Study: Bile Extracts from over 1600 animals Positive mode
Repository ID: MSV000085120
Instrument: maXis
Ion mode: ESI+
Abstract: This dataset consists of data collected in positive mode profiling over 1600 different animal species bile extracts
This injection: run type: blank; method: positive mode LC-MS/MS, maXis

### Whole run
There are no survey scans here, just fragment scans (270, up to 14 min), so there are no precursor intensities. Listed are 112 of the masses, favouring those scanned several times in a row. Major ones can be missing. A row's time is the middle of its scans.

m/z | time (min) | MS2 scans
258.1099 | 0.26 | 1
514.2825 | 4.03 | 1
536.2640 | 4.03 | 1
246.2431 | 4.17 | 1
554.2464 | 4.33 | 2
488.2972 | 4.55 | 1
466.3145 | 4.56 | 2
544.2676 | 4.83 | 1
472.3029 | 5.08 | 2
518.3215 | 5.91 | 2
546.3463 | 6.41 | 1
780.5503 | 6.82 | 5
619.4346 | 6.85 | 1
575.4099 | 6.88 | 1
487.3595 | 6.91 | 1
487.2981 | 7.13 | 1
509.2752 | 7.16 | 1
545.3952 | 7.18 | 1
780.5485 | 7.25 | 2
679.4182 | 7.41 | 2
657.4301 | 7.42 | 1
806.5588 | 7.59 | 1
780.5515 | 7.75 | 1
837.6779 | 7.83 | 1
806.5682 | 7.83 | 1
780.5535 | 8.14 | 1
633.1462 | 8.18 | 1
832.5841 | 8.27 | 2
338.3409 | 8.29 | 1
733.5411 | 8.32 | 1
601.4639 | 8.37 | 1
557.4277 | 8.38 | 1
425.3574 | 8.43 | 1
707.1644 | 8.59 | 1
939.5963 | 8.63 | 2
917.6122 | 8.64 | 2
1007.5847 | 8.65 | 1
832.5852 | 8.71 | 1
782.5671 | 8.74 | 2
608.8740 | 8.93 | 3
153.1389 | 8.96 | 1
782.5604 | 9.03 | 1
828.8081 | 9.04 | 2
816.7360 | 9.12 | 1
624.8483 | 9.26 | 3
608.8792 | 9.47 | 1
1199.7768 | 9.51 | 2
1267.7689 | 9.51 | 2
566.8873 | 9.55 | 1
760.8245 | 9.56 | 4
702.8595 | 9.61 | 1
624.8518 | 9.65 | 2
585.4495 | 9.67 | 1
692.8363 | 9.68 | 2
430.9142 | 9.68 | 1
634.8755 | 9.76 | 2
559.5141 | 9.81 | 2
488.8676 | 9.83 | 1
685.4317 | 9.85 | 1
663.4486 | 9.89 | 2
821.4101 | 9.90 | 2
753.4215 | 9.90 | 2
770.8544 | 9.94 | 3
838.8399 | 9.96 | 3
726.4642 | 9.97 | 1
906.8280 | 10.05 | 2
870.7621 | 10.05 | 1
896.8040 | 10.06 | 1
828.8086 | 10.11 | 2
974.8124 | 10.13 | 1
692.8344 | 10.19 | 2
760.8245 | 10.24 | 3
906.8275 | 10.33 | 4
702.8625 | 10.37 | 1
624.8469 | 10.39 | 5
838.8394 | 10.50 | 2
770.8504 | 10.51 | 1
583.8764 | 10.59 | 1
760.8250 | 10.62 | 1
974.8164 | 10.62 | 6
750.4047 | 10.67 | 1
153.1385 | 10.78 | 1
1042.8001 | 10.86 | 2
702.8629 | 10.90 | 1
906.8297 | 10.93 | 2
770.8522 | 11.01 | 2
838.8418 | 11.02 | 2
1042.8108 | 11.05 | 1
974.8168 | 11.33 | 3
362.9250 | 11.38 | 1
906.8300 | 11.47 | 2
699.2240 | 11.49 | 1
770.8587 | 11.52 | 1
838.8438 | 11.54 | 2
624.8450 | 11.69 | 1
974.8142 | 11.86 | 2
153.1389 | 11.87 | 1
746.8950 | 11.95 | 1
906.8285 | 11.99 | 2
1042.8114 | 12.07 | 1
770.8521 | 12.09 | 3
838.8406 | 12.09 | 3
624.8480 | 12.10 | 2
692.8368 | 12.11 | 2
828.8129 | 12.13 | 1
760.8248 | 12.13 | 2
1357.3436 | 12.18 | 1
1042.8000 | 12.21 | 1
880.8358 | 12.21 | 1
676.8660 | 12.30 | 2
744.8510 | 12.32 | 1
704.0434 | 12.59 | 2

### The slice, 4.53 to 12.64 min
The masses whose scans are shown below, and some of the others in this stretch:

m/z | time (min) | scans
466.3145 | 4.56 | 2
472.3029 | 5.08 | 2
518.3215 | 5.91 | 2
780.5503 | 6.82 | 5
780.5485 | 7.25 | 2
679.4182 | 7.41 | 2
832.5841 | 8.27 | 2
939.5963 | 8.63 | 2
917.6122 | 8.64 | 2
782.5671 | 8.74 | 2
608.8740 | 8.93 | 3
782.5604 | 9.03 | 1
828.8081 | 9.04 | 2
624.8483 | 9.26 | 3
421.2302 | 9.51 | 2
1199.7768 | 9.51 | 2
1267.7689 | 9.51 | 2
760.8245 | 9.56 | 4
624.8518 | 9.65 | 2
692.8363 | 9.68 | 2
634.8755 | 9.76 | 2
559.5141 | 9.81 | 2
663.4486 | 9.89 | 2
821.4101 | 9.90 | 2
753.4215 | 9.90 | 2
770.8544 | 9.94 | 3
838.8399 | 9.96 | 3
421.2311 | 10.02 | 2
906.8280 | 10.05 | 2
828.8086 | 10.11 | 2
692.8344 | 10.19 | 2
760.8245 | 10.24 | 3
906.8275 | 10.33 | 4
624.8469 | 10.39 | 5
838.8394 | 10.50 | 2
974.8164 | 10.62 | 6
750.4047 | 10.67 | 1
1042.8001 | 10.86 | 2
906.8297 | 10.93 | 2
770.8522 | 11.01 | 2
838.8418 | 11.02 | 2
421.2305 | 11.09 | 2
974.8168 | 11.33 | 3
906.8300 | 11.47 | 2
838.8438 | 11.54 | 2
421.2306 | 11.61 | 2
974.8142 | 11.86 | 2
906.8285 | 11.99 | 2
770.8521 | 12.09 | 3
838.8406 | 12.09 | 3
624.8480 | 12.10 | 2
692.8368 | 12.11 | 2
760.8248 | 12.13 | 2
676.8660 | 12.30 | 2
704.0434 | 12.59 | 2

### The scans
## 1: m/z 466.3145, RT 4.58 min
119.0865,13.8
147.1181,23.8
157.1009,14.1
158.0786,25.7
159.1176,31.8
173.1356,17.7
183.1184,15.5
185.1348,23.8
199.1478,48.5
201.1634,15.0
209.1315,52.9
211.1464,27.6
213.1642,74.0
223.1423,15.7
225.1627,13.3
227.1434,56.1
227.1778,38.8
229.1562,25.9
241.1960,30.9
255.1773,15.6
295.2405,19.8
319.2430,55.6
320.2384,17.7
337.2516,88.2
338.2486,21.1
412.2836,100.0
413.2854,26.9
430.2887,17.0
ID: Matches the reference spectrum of glycocholic acid. Formula C26H43NO6, ion [M+H]+, structure C(=O)(CCC(C)C1CCC2C3C(O)CC4CC(O)CCC4(C)C3CC(O)C12C)NCC(=O)O.
Assigned peaks: 119.0865 C9H11+ | 147.1181 C11H15+ | 157.1009 C12H13+ | 159.1176 C12H15+ | 183.1184 C14H15+ | 199.1478 C15H19+ | 201.1634 C15H21+ | 209.1315 C16H17+ | 211.1464 C16H19+ | 213.1642 C16H21+ | 225.1627 C17H21+ | 227.1434 C16H19O+ | 227.1778 C17H23+ | 229.1562 C16H21O+ | 241.1960 C18H25+ | 319.2430 C24H31+ | 337.2516 C24H33O+ | 338.2486 C23H32NO+ | 412.2836 C26H38NO3+ (loss of 3 H2O)

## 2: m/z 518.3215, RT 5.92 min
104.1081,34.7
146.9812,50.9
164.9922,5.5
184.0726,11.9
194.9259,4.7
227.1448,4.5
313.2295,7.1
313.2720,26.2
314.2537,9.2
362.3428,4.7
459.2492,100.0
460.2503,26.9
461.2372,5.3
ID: [M+Na]+ of LPC 16:0, C24H50NO7P. (p = 0.94).
Assigned peaks: 104.1081 C5H14NO+ | 146.9812 C2H5NaO4P+ | 164.9922 C2H7NaO5P+ | 227.1448 C16H19O+ | 313.2720 C19H37O3+ | 362.3428 C22H45NNaO+ (loss of C2H5O6P) | 459.2492 C21H41NaO7P+ (loss of C3H9N)

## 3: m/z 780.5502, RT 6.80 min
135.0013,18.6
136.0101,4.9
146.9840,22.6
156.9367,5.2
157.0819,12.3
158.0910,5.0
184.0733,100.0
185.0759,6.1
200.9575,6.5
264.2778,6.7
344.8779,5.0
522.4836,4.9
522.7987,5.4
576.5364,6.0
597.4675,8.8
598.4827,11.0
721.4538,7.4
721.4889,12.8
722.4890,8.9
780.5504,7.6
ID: Likely formula C44H78NO8P ([M+H]+, ion C44H79NO8P+). (p = 1.00). Class: Glycerophospholipids.
Assigned peaks: 146.9840 C4H4O4P+ | 184.0733 C5H15NO4P+ | 576.5364 C37H70NO3+ | 780.5504 C44H79NO8P+ precursor

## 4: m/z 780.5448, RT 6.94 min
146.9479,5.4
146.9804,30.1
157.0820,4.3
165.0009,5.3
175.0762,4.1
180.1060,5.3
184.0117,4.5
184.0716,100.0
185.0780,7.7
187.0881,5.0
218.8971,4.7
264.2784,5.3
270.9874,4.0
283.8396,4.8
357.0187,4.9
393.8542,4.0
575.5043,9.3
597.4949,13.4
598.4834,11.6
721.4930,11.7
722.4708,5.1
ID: Best ion formula, uncertain: C42H80NNaO8P+. (p = 0.62). Class: Glycerophospholipids.
Assigned peaks: 146.9479 C3O5P+ | 146.9804 C2H5NaO4P+ | 157.0820 C6H14NaO3+ | 175.0762 C11H11O2+ | 184.0117 C5H8NNaO3P+ | 185.0780 C7H14NaO4+ | 722.4708 C38H70NNaO8P+ (loss of C4H10)

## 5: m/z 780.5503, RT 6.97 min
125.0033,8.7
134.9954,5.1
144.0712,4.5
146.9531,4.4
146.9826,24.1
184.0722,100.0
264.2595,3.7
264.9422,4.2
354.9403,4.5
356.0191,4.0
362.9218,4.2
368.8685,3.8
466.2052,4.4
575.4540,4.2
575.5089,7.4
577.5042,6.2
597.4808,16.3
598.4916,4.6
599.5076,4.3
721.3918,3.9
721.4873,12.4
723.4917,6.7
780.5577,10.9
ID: Best ion formula, uncertain: C42H80NNaO8P+. (p = 0.62). Class: Glycerophospholipids.
Assigned peaks: 723.4917 C39H73NaO8P+ (loss of C3H7N) | 780.5577 C42H80NNaO8P+ precursor

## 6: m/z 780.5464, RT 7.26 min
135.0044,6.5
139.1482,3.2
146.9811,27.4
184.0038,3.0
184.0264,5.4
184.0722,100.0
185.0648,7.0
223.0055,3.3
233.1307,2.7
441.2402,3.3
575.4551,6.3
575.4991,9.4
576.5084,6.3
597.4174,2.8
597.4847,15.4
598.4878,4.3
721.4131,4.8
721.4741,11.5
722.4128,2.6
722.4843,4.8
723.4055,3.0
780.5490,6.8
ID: Best ion formula, uncertain: C42H80NNaO8P+. (p = 0.62). Class: Glycerophospholipids.
Assigned peaks: 135.0044 C5H4NaO3+ | 146.9811 C2H5NaO4P+ | 721.4741 C39H71NaO8P+ (loss of C3H9N) | 780.5490 C42H80NNaO8P+ precursor

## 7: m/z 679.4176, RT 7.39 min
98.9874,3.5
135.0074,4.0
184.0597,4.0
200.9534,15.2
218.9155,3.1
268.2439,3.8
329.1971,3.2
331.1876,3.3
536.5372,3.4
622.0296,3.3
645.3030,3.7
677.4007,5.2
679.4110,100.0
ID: Best ion formula, uncertain: C39H60NaO8+. A better scan would help confirm this.

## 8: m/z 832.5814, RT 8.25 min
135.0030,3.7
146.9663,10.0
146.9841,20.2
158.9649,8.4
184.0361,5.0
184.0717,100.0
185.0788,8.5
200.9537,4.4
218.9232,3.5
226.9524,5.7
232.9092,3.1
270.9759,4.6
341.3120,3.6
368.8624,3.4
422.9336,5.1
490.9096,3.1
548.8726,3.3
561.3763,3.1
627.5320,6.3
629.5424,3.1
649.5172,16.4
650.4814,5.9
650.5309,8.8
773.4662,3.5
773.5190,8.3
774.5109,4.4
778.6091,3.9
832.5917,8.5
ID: Best ion formula, uncertain: C46H84NNaO8P+. (p = 0.61). Class: Glycerophospholipids.
Assigned peaks: 146.9841 C4H4O4P+ | 200.9537 C4H3NaO6P+ | 774.5109 C42H74NNaO8P+ (loss of C4H10)

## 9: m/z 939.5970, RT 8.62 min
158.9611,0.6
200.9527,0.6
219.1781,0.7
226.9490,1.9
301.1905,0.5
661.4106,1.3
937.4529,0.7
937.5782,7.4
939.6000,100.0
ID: Best ion formula, uncertain: C51H88O13P+. A better scan would help confirm this.

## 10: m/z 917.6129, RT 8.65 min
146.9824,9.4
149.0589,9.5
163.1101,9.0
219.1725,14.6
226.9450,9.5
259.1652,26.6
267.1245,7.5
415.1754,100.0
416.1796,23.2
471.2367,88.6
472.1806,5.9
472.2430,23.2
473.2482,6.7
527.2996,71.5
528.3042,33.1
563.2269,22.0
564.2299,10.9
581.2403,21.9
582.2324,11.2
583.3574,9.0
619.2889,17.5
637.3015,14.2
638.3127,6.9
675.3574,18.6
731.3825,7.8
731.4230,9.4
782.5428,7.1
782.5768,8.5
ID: [M+H]+ of C56H84O10; best candidate, uncertain: CC(C)(C)c1cc(CCC(=O)OCC(CO)(COC(=O)CCc2cc(C(C)(C)C)c(O)c(C(C)(C)C)c2)COC(=O)CCc2cc(C(C)(C)C)c(O)c(C(C)(C)C)c2)cc(C(C)(C)C)c1O. A better scan would help confirm this. (p = 0.68).
Possible structures for C56H84O10 [M+H]+ (probability): CC(C)(C)c1cc(CCC(=O)OCC(CO)(COC(=O)CCc2cc(C(C)(C)C)c(O)c(C(C)(C)C)c2)COC(=O)CCc2cc(C(C)(C)C)c(O)c(C(C)(C)C)c2)cc(C(C)(C)C)c1O, p=0.68 | something else, p=0.32
Assigned peaks: 149.0589 C9H9O2+ | 163.1101 C11H15O+ | 219.1725 C15H23O+ | 267.1245 C14H19O5+ | 415.1754 C23H27O7+ | 471.2367 C27H35O7+ | 527.2996 C31H43O7+ | 563.2269 C32H35O9+ | 581.2403 C32H37O10+ | 583.3574 C35H51O7+ | 619.2889 C36H43O9+ | 637.3015 C36H45O10+ | 675.3574 C40H51O9+

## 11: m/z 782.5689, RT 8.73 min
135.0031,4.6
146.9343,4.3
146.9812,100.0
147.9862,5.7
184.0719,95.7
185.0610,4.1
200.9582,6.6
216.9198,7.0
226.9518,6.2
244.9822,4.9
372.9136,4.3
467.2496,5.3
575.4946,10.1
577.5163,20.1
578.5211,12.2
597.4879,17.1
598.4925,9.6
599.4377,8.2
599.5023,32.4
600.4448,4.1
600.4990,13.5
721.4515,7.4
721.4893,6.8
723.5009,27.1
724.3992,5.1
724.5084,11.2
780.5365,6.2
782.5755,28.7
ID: Best ion formula, uncertain: C42H82NNaO8P+. (p = 0.70). Class: Glycerophospholipids.
Assigned peaks: 146.9812 C2H5NaO4P+ | 185.0610 C12H9O2+ | 467.2496 C23H41NaO6P+ | 600.4990 C36H67NNaO4+ (loss of C6H15O4P)

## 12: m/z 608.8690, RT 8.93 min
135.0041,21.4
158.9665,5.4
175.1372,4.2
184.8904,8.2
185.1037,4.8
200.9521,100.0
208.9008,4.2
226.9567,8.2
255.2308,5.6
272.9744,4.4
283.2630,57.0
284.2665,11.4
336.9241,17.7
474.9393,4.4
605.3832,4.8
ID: Likely inorganic or metal-containing ion. A better scan would help confirm this. (p = 0.75)

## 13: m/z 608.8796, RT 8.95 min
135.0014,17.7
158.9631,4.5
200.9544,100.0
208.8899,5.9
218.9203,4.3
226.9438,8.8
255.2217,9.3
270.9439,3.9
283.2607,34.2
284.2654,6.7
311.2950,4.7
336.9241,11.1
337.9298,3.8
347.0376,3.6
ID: Likely inorganic or metal-containing ion. (p = 0.80)

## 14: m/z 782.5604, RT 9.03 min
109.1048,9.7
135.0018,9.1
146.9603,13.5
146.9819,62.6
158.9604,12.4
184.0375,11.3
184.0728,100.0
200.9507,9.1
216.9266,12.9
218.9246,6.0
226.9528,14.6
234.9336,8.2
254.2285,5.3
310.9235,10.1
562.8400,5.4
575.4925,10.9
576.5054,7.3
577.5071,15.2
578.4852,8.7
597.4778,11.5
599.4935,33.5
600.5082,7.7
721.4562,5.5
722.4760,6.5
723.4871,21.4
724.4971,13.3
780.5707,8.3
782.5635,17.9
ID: Best ion formula, uncertain: C42H82NNaO8P+. (p = 0.77). Class: Glycerophospholipids.
Assigned peaks: 146.9819 C2H5NaO4P+ | 576.5054 C33H71NO4P+ | 723.4871 C39H73NaO8P+ (loss of C3H9N) | 782.5635 C42H82NNaO8P+ precursor

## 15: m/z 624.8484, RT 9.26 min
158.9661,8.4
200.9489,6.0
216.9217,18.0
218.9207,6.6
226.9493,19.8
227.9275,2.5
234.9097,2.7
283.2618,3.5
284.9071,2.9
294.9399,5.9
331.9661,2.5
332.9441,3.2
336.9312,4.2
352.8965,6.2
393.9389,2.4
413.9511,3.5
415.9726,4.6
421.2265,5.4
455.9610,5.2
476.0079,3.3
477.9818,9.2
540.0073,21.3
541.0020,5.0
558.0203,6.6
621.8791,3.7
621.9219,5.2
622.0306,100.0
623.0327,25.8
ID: Likely inorganic or metal-containing ion. A better scan would help confirm this. (p = 0.52)

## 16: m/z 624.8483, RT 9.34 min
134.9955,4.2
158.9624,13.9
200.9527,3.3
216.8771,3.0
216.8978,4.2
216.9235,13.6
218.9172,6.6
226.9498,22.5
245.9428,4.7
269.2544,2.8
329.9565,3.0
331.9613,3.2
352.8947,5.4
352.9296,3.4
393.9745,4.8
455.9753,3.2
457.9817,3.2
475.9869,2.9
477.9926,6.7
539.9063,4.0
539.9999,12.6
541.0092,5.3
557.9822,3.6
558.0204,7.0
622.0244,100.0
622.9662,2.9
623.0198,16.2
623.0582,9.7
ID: Likely inorganic or metal-containing ion. A better scan would help confirm this. (p = 0.71)

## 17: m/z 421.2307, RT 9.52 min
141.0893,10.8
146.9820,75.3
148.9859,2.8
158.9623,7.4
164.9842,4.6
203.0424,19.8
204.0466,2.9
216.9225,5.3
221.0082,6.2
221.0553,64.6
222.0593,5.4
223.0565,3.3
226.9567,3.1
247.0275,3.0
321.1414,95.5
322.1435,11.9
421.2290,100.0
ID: Likely formula C18H39O7P ([M+Na]+, ion C18H39NaO7P+). (p = 0.98). Class: Organic phosphoric acids and derivatives.
Possible structures for C18H39O7P [M+Na]+ (probability): Tri(butoxyethyl)phosphate, CCCCOCCOP(=O)(OCCOCCCC)OCCOCCCC, p=0.17 | something else, p=0.83
Assigned peaks: 146.9820 C2H5NaO4P+ | 203.0424 C6H13NaO4P+ | 321.1414 C12H27NaO6P+ (loss of C6H12O) | 421.2290 C18H39NaO7P+ precursor

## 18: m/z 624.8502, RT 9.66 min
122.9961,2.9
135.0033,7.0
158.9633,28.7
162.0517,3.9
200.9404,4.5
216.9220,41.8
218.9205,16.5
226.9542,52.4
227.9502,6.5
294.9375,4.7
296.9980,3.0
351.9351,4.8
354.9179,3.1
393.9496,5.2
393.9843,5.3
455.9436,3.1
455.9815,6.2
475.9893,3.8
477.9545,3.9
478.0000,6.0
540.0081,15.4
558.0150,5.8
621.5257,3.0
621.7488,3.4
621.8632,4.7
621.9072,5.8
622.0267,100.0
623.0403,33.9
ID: Likely inorganic or metal-containing ion. A better scan would help confirm this. (p = 0.53)

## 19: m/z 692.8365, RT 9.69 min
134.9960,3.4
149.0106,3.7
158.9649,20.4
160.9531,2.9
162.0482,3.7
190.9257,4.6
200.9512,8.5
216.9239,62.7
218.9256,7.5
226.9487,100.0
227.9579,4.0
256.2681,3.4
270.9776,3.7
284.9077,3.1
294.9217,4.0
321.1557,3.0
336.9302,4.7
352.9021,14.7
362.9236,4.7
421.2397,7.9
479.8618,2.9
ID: Likely inorganic or metal-containing ion. (p = 0.80)

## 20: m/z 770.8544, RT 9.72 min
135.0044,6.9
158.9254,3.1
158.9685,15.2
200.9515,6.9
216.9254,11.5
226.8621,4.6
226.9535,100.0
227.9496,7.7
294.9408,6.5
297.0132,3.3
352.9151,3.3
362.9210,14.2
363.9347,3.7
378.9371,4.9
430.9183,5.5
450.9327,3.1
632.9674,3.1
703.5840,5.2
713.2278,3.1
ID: Likely salt cluster ion. A better scan would help confirm this. (p = 0.78)

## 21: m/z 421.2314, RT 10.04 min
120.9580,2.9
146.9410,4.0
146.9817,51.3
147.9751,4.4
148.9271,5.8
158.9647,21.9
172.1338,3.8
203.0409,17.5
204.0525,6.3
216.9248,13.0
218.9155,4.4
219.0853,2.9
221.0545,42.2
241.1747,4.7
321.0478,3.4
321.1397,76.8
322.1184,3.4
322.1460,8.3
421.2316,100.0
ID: Likely formula C18H39O7P ([M+Na]+, ion C18H39NaO7P+). (p = 0.96). Class: Organic phosphoric acids and derivatives.
Possible structures for C18H39O7P [M+Na]+ (probability): Tri(butoxyethyl)phosphate, CCCCOCCOP(=O)(OCCOCCCC)OCCOCCCC, p=0.17 | something else, p=0.83
Assigned peaks: 146.9817 C2H5NaO4P+ | 241.1747 C12H26NaO3+ (loss of C6H13O4P) | 321.1397 C12H27NaO6P+ (loss of C6H12O) | 421.2316 C18H39NaO7P+ precursor

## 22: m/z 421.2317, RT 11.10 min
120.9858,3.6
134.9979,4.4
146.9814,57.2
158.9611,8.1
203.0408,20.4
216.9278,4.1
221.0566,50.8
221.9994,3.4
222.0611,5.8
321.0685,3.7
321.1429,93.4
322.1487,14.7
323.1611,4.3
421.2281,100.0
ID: Likely formula C18H39O7P ([M+Na]+, ion C18H39NaO7P+). (p = 0.98). Class: Organic phosphoric acids and derivatives.
Possible structures for C18H39O7P [M+Na]+ (probability): Tri(butoxyethyl)phosphate, CCCCOCCOP(=O)(OCCOCCCC)OCCOCCCC, p=0.17 | something else, p=0.83
Assigned peaks: 146.9814 C2H5NaO4P+ | 321.1429 C12H27NaO6P+ (loss of C6H12O) | 421.2281 C18H39NaO7P+ precursor

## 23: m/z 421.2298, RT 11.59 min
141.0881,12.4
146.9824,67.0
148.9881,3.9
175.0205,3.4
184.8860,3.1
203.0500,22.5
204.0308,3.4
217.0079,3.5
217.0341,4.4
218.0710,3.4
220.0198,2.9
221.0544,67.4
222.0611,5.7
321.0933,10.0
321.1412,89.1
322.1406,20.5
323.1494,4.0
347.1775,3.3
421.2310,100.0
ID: Likely formula C18H39O7P ([M+Na]+, ion C18H39NaO7P+). (p = 0.95). Class: Organic phosphoric acids and derivatives.
Possible structures for C18H39O7P [M+Na]+ (probability): Tri(butoxyethyl)phosphate, CCCCOCCOP(=O)(OCCOCCCC)OCCOCCCC, p=0.16 | something else, p=0.84
Assigned peaks: 141.0881 C6H14NaO2+ | 221.0544 C6H15NaO5P+ | 321.1412 C12H27NaO6P+ (loss of C6H12O) | 421.2310 C18H39NaO7P+ precursor

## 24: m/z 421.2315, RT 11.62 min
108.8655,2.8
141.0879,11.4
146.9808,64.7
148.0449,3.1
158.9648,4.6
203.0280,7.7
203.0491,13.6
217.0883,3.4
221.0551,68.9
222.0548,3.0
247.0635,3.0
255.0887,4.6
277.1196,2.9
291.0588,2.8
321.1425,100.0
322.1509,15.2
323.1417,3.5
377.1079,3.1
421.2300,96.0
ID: Likely formula C18H39O7P ([M+Na]+, ion C18H39NaO7P+). (p = 0.98). Class: Organic phosphoric acids and derivatives.
Possible structures for C18H39O7P [M+Na]+ (probability): Tri(butoxyethyl)phosphate, CCCCOCCOP(=O)(OCCOCCCC)OCCOCCCC, p=0.17 | something else, p=0.83
Assigned peaks: 141.0879 C6H14NaO2+ | 146.9808 C2H5NaO4P+ | 321.1425 C12H27NaO6P+ (loss of C6H12O) | 421.2300 C18H39NaO7P+ precursor

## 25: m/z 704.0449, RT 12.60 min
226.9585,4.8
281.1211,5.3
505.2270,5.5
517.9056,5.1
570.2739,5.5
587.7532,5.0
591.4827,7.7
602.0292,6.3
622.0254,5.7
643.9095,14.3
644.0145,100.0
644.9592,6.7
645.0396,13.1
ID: Ion C18H21F3N3O23+; neutral C18H20F3N3O23, RDBE 9; structure open.

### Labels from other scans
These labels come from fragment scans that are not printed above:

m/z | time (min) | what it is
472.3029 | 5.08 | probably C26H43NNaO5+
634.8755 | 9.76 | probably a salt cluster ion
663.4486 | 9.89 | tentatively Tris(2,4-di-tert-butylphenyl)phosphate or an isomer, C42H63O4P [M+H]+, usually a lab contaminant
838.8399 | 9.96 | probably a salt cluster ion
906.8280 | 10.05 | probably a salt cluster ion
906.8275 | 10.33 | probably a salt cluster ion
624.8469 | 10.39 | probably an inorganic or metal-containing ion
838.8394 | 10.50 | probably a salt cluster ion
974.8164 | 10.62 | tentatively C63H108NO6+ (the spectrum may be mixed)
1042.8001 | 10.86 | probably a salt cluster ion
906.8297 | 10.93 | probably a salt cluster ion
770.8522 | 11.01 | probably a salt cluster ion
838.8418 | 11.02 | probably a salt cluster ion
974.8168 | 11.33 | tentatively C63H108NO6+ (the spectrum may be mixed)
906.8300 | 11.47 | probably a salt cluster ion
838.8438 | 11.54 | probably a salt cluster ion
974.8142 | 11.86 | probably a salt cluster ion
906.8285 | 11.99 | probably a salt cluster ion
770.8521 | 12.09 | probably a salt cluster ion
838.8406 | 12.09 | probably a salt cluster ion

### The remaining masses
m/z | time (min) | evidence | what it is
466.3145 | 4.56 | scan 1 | putatively glycocholic acid, C26H43NO6 [M+H]+
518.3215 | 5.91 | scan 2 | LPC 16:0, C24H50NO7P [M+Na]+
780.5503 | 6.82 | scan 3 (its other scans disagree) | probably C44H78NO8P [M+H]+
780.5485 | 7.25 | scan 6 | tentatively C42H80NNaO8P+
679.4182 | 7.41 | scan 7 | tentatively C39H60NaO8+
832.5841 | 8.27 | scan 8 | tentatively C46H84NNaO8P+
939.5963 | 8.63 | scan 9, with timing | tentatively C51H88O13P+, though it may just be [M+Na]+ of the molecule that gives 917.6122 (C56H84O10), usually a lab contaminant
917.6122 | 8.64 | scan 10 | tentatively CC(C)(C)c1cc(CCC(=O)OCC(CO)(COC(=O)CCc2cc(C(C)(C)C)c(O)c(C(C)(C)C)c2)COC(=O)CCc2cc(C(C)(C)C)c(O)c(C(C)(C)C)c2)cc(C(C)(C)C)c1O, C56H84O10 [M+H]+, usually a lab contaminant
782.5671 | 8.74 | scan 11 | tentatively C42H82NNaO8P+
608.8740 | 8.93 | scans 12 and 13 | probably an inorganic or metal-containing ion
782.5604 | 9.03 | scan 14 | tentatively C42H82NNaO8P+
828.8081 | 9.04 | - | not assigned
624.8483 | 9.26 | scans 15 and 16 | probably an inorganic or metal-containing ion
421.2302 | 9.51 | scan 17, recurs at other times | probably C18H39O7P [M+Na]+ (perhaps background, or a peak's tail)
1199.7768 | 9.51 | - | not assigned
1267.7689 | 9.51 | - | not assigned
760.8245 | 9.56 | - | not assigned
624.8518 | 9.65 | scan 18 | probably an inorganic or metal-containing ion
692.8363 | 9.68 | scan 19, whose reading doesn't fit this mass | not assigned
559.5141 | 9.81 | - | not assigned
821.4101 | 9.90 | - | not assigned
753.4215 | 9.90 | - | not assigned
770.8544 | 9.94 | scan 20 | probably a salt cluster ion
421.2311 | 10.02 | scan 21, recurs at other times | probably C18H39O7P [M+Na]+ (perhaps background, or a peak's tail)
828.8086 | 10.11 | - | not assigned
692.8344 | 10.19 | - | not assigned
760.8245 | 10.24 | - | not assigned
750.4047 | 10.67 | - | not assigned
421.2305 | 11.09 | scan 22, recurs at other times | probably C18H39O7P [M+Na]+ (perhaps background, or a peak's tail)
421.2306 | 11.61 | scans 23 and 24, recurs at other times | probably C18H39O7P [M+Na]+ (perhaps background, or a peak's tail)
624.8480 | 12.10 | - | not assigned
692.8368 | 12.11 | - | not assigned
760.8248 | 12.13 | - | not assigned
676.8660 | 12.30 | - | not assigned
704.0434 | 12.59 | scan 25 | C18H21F3N3O23+